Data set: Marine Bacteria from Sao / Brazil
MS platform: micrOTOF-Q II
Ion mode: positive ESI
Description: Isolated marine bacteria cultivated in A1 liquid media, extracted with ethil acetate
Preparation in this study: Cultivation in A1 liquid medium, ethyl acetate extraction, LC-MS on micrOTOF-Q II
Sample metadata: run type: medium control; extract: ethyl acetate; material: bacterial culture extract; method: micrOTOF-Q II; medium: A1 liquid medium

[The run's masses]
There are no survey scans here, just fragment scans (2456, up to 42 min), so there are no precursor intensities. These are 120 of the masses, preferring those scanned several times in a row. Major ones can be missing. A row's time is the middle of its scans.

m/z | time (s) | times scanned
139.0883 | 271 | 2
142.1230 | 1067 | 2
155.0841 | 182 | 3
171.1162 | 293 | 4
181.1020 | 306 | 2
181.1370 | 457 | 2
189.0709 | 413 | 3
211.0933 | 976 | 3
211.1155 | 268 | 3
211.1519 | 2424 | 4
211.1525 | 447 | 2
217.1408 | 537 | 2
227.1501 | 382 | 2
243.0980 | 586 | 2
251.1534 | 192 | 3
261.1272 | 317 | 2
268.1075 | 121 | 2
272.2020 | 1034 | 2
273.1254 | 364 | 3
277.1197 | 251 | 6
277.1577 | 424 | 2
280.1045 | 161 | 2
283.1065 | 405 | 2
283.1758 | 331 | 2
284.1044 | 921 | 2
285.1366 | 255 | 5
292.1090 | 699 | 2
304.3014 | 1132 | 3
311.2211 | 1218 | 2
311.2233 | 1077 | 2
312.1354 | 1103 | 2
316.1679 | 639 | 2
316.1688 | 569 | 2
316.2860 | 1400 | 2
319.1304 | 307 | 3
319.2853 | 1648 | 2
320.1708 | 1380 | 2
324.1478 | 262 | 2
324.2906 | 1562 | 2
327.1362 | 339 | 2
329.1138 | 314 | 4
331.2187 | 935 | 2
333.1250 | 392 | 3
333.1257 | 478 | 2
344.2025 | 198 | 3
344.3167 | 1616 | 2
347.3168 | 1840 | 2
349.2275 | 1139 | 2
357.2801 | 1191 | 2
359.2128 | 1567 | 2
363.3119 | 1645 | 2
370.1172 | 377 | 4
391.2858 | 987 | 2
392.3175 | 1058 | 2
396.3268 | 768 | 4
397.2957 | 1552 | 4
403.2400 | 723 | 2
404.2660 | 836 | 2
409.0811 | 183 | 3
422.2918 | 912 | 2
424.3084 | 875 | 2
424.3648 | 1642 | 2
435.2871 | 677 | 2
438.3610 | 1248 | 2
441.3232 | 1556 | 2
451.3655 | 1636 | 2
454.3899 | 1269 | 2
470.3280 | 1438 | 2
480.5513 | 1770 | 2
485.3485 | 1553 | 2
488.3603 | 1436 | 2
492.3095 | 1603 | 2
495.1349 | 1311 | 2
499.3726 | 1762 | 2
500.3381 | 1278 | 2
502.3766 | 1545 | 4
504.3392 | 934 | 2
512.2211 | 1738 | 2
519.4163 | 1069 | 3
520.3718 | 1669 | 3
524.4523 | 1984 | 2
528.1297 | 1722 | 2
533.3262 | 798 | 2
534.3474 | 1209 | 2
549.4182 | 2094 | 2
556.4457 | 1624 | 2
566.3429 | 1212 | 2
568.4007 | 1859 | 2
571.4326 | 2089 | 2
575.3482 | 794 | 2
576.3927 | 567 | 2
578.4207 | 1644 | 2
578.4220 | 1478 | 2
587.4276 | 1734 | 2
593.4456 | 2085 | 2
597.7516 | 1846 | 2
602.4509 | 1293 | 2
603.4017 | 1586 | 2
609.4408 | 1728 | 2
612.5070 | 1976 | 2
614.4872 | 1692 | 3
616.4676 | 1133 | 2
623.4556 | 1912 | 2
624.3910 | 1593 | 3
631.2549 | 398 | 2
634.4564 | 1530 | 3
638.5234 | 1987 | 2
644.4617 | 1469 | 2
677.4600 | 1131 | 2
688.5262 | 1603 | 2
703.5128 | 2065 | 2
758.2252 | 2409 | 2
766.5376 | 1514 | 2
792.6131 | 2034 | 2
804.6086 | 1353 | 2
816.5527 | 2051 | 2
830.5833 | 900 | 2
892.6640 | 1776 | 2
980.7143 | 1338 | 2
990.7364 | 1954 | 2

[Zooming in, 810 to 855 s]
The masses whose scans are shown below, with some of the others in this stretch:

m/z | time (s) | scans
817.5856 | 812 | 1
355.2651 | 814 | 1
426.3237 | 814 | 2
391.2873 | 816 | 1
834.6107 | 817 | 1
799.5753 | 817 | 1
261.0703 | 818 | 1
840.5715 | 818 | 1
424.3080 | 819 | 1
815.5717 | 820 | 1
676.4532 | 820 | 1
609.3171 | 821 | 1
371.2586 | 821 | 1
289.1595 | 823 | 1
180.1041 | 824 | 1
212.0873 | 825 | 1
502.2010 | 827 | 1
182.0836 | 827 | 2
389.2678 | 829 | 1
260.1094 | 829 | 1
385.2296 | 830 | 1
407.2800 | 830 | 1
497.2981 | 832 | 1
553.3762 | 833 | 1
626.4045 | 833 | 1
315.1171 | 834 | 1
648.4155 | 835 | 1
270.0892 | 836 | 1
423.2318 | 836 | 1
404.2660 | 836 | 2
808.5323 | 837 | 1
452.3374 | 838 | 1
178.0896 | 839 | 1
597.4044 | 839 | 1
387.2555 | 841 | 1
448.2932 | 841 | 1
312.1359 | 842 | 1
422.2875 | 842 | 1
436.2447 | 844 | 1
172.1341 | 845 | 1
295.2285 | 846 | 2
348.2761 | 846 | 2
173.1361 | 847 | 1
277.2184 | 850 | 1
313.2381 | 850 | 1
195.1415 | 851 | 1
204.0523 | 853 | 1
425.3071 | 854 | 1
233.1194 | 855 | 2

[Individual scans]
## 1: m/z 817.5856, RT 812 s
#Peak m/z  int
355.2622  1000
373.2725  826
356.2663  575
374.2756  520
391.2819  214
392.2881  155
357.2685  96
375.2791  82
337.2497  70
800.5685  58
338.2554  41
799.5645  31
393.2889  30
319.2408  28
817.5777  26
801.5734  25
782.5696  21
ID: The ion is C48H81O10+. Estimated probability 1.00. Class: Steroids and steroid derivatives.
Peaks: 337.2497 = C24H33O+ | 355.2622 = C24H35O2+ | 373.2725 = C24H37O3+ | 391.2819 = C24H39O4+ | 817.5777 = C48H81O10+ precursor

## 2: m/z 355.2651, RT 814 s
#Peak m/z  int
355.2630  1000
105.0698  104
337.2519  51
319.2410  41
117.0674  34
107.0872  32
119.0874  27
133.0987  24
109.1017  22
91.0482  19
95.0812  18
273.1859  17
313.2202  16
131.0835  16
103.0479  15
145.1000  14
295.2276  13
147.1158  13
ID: Best ion formula, uncertain: C24H35O2+. Estimated probability 0.61.
Peaks: 105.0698 = C8H9+ | 109.1017 = C8H13+ | 131.0835 = C10H11+ | 145.1000 = C11H13+ | 147.1158 = C11H15+ | 273.1859 = C18H25O2+ (loss of C6H10) | 319.2410 = C24H31+ (loss of 2 H2O) | 337.2519 = C24H33O+ (loss of H2O) | 355.2630 = C24H35O2+ precursor

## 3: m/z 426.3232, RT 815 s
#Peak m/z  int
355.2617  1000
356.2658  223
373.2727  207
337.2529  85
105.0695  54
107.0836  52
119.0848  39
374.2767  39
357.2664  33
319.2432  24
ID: C24H40O5, [M+NH4]+: cholic acid or an isomer (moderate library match). CC(CCC(=O)O)C1CCC2C3C(O)CC4CC(O)CCC4(C)C3CC(O)C12C. (Lipids and lipid-like molecules > Steroids and steroid derivatives).
Peaks: 319.2432 = C17H35O5+ | 337.2529 = C24H33O+ | 355.2617 = C24H35O2+ | 373.2727 = C24H37O3+ (loss of 2 H2O + NH3)

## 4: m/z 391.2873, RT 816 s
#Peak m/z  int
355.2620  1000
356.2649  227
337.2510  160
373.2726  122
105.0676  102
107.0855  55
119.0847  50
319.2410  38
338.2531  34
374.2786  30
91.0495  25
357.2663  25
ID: Comes out with scan 3, and together they fit one molecule, C24H40O5, as [M+NH4]+ there and [M+H-H2O]+ here. So this ion is probably C24H39O4+.
Peaks: 107.0855 = C8H11+ | 119.0847 = C9H11+ | 337.2510 = C24H33O+ (loss of 3 H2O) | 355.2620 = C24H35O2+ (loss of 2 H2O) | 373.2726 = C24H37O3+ (loss of H2O)

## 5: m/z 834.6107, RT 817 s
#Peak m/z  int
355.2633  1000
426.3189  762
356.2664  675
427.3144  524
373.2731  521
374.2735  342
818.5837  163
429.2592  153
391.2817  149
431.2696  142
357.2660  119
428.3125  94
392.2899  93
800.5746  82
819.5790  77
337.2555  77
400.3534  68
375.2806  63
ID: Elutes with scan 3, and together they fit one molecule, C24H40O5, as [M+NH4]+ there and [2M+NH4]+ here. So this ion is probably C48H84NO10+.
Peaks: 337.2555 = C17H37O6+ | 355.2633 = C24H35O2+ | 373.2731 = C24H37O3+ | 391.2817 = C24H39O4+ | 400.3534 = C27H46NO+ | 426.3189 = C24H44NO5+ | 427.3144 = C28H43O3+ | 428.3125 = C27H42NO3+ | 431.2696 = C33H35+

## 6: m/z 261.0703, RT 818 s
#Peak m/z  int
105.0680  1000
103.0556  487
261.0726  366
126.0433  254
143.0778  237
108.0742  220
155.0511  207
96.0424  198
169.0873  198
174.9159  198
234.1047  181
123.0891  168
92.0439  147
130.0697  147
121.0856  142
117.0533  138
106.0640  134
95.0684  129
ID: Fragments with one fitting formula: 117.0533 C5H9O3+. Formula: undetermined. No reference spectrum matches.

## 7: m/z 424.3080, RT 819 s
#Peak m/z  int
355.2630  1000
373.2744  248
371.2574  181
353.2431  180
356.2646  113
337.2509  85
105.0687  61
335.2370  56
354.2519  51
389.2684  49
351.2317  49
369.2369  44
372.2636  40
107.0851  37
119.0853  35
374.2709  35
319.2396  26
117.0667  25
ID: The ion is C24H42NO5+.

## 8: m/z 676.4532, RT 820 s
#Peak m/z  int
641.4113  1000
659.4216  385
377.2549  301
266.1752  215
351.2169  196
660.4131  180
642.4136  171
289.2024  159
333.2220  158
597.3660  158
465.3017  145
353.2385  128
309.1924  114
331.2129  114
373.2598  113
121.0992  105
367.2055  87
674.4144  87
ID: Neutral losses: NH3 to 659.4216, H2O + NH3 to 641.4113. Formula: undetermined. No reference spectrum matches.

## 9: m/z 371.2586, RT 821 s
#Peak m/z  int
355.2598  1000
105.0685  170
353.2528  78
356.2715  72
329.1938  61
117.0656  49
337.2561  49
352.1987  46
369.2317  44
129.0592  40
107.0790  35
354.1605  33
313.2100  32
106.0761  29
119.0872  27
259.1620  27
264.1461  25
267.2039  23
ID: Best ion formula, uncertain: C24H35O3+. May be an in-source fragment.

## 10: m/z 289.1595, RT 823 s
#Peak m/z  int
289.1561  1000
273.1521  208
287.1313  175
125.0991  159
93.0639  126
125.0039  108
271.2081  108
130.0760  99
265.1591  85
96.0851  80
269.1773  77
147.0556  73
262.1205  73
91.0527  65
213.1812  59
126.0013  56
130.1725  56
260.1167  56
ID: Formula: undetermined. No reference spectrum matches.

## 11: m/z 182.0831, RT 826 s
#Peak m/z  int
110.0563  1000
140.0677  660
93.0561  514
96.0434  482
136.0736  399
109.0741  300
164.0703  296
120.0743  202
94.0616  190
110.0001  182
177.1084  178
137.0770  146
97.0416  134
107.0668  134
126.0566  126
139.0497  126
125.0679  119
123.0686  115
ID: Ion C9H12NO3+, likely [M+H]+ of C9H11NO3; structure open. Some main peaks are unassigned, so the spectrum may be mixed.

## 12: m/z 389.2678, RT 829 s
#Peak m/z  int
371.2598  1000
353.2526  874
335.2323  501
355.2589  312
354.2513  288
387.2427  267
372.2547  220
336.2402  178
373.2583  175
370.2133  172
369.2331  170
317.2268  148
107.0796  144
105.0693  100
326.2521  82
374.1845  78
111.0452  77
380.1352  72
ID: Neutral losses: 3 H2O to 335.2323. Fragments with one fitting formula: 107.0796 C3H11N2O2+. Formula: undetermined. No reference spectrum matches.

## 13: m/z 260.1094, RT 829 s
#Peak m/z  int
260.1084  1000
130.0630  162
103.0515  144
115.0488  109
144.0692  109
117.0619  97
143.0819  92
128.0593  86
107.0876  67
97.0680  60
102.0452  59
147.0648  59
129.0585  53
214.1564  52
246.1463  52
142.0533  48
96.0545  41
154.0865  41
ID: Fragments with one fitting formula: 115.0488 C4H7N2O2+. Formula: undetermined. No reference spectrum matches.

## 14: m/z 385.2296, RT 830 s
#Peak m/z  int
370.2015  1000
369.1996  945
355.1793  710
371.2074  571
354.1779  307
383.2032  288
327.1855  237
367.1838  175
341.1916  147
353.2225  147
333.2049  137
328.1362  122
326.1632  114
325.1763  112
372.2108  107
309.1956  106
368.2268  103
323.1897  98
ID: Ion C26H29N2O+, likely [M+H]+ of C26H28N2O; structure open. Estimated probability 0.75.
Peaks: 309.1956 = C20H25N2O+ (loss of C6H4) | 327.1855 = C23H23N2+ (loss of C3H6O) | 355.1793 = C24H23N2O+ (loss of C2H6) | 371.2074 = C25H27N2O+ (loss of CH2)

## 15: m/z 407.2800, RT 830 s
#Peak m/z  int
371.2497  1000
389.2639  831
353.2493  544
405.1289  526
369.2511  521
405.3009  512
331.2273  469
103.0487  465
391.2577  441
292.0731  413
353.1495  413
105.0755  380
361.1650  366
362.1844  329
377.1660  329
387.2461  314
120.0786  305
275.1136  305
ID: Best ion formula, uncertain: C24H39O5+. Some main peaks are unassigned, so the spectrum may be mixed.

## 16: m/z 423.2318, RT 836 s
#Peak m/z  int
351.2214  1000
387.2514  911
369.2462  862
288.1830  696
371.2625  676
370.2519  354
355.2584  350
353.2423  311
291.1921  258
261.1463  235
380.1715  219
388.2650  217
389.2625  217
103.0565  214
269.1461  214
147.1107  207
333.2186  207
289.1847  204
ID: Neutral losses: HCl to 387.2514. Fragments with one fitting formula: 147.1107 C6H15N2O2+. Formula: undetermined. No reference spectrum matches.

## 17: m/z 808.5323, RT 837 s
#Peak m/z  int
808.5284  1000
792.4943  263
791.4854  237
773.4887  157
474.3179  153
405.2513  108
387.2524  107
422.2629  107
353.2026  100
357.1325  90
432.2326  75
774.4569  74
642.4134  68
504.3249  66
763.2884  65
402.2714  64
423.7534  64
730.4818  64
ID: Neutral losses: H2O + NH3 to 773.4887, C6H6 to 730.4818. Formula: undetermined. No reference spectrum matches.

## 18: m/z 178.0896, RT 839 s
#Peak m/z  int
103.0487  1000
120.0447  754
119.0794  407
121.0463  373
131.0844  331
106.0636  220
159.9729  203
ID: Formula: undetermined. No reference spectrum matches.

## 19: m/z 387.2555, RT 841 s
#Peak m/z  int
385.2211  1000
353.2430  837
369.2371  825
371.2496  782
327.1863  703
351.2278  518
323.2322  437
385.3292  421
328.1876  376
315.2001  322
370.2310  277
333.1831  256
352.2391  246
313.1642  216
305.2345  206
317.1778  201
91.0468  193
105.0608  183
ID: Best ion formula, uncertain: C24H35O4+. Some main peaks are unassigned, so the spectrum may be mixed.

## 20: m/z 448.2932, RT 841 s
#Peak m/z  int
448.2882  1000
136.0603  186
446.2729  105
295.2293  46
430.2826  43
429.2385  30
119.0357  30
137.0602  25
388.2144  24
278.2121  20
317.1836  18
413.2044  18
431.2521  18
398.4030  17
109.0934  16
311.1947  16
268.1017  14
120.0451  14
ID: Tentative formulas, best first: C22H42NO8+, score 0.80. The first would be C22H41NO8 as [M+H]+. Assuming C22H42NO8+: peaks explained: 268.1017 C9H18NO8+, 137.0602 C8H9O2+, 136.0603 C4H10NO4+, 120.0451 C7H6NO+. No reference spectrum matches.

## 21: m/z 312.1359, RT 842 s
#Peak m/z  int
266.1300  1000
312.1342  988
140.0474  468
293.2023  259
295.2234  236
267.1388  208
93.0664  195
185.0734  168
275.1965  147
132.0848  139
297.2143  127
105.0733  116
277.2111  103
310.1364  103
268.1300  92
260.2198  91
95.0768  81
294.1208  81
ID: Ion C17H18N3O3+, likely [M+H]+ of C17H17N3O3; structure open. Estimated probability 0.86.
Chance of each structure for C17H17N3O3 [M+H]+: Imazaquin, CC(C)C1(C)NC(c2nc3ccccc3cc2C(=O)O)=NC1=O, p=22% | something else, p=78%
Peaks: 93.0664 = C2H9N2O2+ | 140.0474 = C10H6N+ | 266.1300 = C16H16N3O+ (loss of CH2O2) | 294.1208 = C17H16N3O2+ (loss of H2O) | 312.1342 = C17H18N3O3+ precursor

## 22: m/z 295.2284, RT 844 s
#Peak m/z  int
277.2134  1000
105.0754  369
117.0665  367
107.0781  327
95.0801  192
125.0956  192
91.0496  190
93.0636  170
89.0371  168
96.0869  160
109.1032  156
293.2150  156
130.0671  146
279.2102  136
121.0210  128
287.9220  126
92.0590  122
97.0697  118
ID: Best ion formula, uncertain: C18H31O3+. Some main peaks are unassigned, so the spectrum may be mixed.

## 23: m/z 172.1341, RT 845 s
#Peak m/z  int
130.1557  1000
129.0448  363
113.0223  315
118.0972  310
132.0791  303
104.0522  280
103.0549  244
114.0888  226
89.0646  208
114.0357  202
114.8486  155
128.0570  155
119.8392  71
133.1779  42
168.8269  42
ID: Best ion formula, uncertain: C9H18NO2+. Some main peaks are unassigned, so the spectrum may be mixed.

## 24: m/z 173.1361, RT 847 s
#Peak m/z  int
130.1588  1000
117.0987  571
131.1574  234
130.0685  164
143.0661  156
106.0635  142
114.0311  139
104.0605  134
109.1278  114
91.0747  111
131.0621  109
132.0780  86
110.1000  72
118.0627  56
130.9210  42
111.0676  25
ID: Formula: undetermined. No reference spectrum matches.

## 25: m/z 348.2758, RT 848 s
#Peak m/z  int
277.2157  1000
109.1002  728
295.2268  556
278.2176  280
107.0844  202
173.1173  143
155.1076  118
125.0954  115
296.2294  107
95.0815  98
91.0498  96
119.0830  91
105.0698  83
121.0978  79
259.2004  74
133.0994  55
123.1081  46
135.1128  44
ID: Ion C18H38NO5+, likely [M+NH4]+ of C18H34O5; structure open. Estimated probability 0.96.
Peaks: 105.0698 = C8H9+ | 107.0844 = C8H11+ | 109.1002 = C8H13+ | 125.0954 = C8H13O+ | 133.0994 = C10H13+ | 173.1173 = C9H17O3+ | 277.2157 = C18H29O2+ | 295.2268 = C18H31O3+ (loss of 2 H2O + NH3)

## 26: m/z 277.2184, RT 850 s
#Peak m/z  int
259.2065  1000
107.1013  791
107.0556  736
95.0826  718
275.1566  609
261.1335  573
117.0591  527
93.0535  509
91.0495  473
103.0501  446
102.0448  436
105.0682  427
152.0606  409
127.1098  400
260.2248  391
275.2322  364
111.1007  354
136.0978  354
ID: Best ion formula, uncertain: C18H29O2+. Some main peaks are unassigned, so the spectrum may be mixed.

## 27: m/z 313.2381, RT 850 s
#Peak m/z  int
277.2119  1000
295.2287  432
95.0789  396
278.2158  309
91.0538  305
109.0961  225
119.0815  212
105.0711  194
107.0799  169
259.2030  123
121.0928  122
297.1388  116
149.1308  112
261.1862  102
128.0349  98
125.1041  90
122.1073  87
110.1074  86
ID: Best ion formula, uncertain: C18H33O4+. Some main peaks are unassigned, so the spectrum may be mixed.

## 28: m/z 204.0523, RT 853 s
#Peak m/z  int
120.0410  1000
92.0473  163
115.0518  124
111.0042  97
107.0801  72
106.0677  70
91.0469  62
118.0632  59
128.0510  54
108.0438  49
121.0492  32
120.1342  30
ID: Tentative formulas, best first: C7H10NO6+, score 0.28. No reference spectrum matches.

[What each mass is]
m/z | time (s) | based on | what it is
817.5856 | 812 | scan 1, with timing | probably [2M+H]+ of the molecule that gives 426.3237 (tentatively cholic acid or an isomer)
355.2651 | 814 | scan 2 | tentatively C24H35O2+
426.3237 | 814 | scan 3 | tentatively cholic acid or an isomer, C24H40O5 [M+NH4]+
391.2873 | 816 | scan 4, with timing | probably [M+H-H2O]+ of the molecule that gives 426.3237 (tentatively cholic acid or an isomer)
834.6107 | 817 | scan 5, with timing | probably [2M+NH4]+ of the molecule that gives 426.3237 (tentatively cholic acid or an isomer)
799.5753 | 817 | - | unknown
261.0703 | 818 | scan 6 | unknown
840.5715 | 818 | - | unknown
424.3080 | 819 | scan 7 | probably C24H42NO5+
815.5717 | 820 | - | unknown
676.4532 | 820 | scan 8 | unknown
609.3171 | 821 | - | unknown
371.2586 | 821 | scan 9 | tentatively C24H35O3+
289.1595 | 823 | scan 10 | unknown
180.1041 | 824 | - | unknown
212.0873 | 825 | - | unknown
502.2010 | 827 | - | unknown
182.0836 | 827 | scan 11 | probably C9H11NO3 [M+H]+ (the spectrum may be mixed)
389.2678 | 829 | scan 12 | unknown
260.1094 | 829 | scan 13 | unknown
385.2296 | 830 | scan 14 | probably C26H28N2O [M+H]+
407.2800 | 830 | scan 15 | tentatively C24H39O5+ (the spectrum may be mixed)
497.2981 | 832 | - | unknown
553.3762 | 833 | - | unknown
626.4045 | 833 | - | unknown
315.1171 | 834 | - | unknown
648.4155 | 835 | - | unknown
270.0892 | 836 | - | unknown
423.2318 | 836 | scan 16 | unknown
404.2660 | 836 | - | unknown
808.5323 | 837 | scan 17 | unknown
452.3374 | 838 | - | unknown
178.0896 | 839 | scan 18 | unknown
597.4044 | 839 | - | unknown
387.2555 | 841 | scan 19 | tentatively C24H35O4+ (the spectrum may be mixed)
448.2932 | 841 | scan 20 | unknown
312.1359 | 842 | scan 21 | probably C17H17N3O3 [M+H]+
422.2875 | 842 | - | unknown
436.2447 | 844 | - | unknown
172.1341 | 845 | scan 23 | tentatively C9H18NO2+ (the spectrum may be mixed)
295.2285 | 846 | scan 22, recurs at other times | tentatively C18H31O3+ (the spectrum may be mixed) (perhaps background, or a peak's tail)
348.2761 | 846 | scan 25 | probably C18H34O5 [M+NH4]+
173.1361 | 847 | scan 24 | unknown
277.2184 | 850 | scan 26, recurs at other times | tentatively C18H29O2+ (the spectrum may be mixed) (perhaps background, or a peak's tail)
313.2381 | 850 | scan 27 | tentatively C18H33O4+ (the spectrum may be mixed)
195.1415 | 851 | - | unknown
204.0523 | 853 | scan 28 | unknown
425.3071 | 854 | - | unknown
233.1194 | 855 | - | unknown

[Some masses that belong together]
- At 814 s, 4 masses probably come from one molecule, tentatively cholic acid or an isomer (C24H40O5): 426.3237 [M+NH4]+, 391.2873 [M+H-H2O]+, 817.5856 [2M+H]+ and 834.6107 [2M+NH4]+.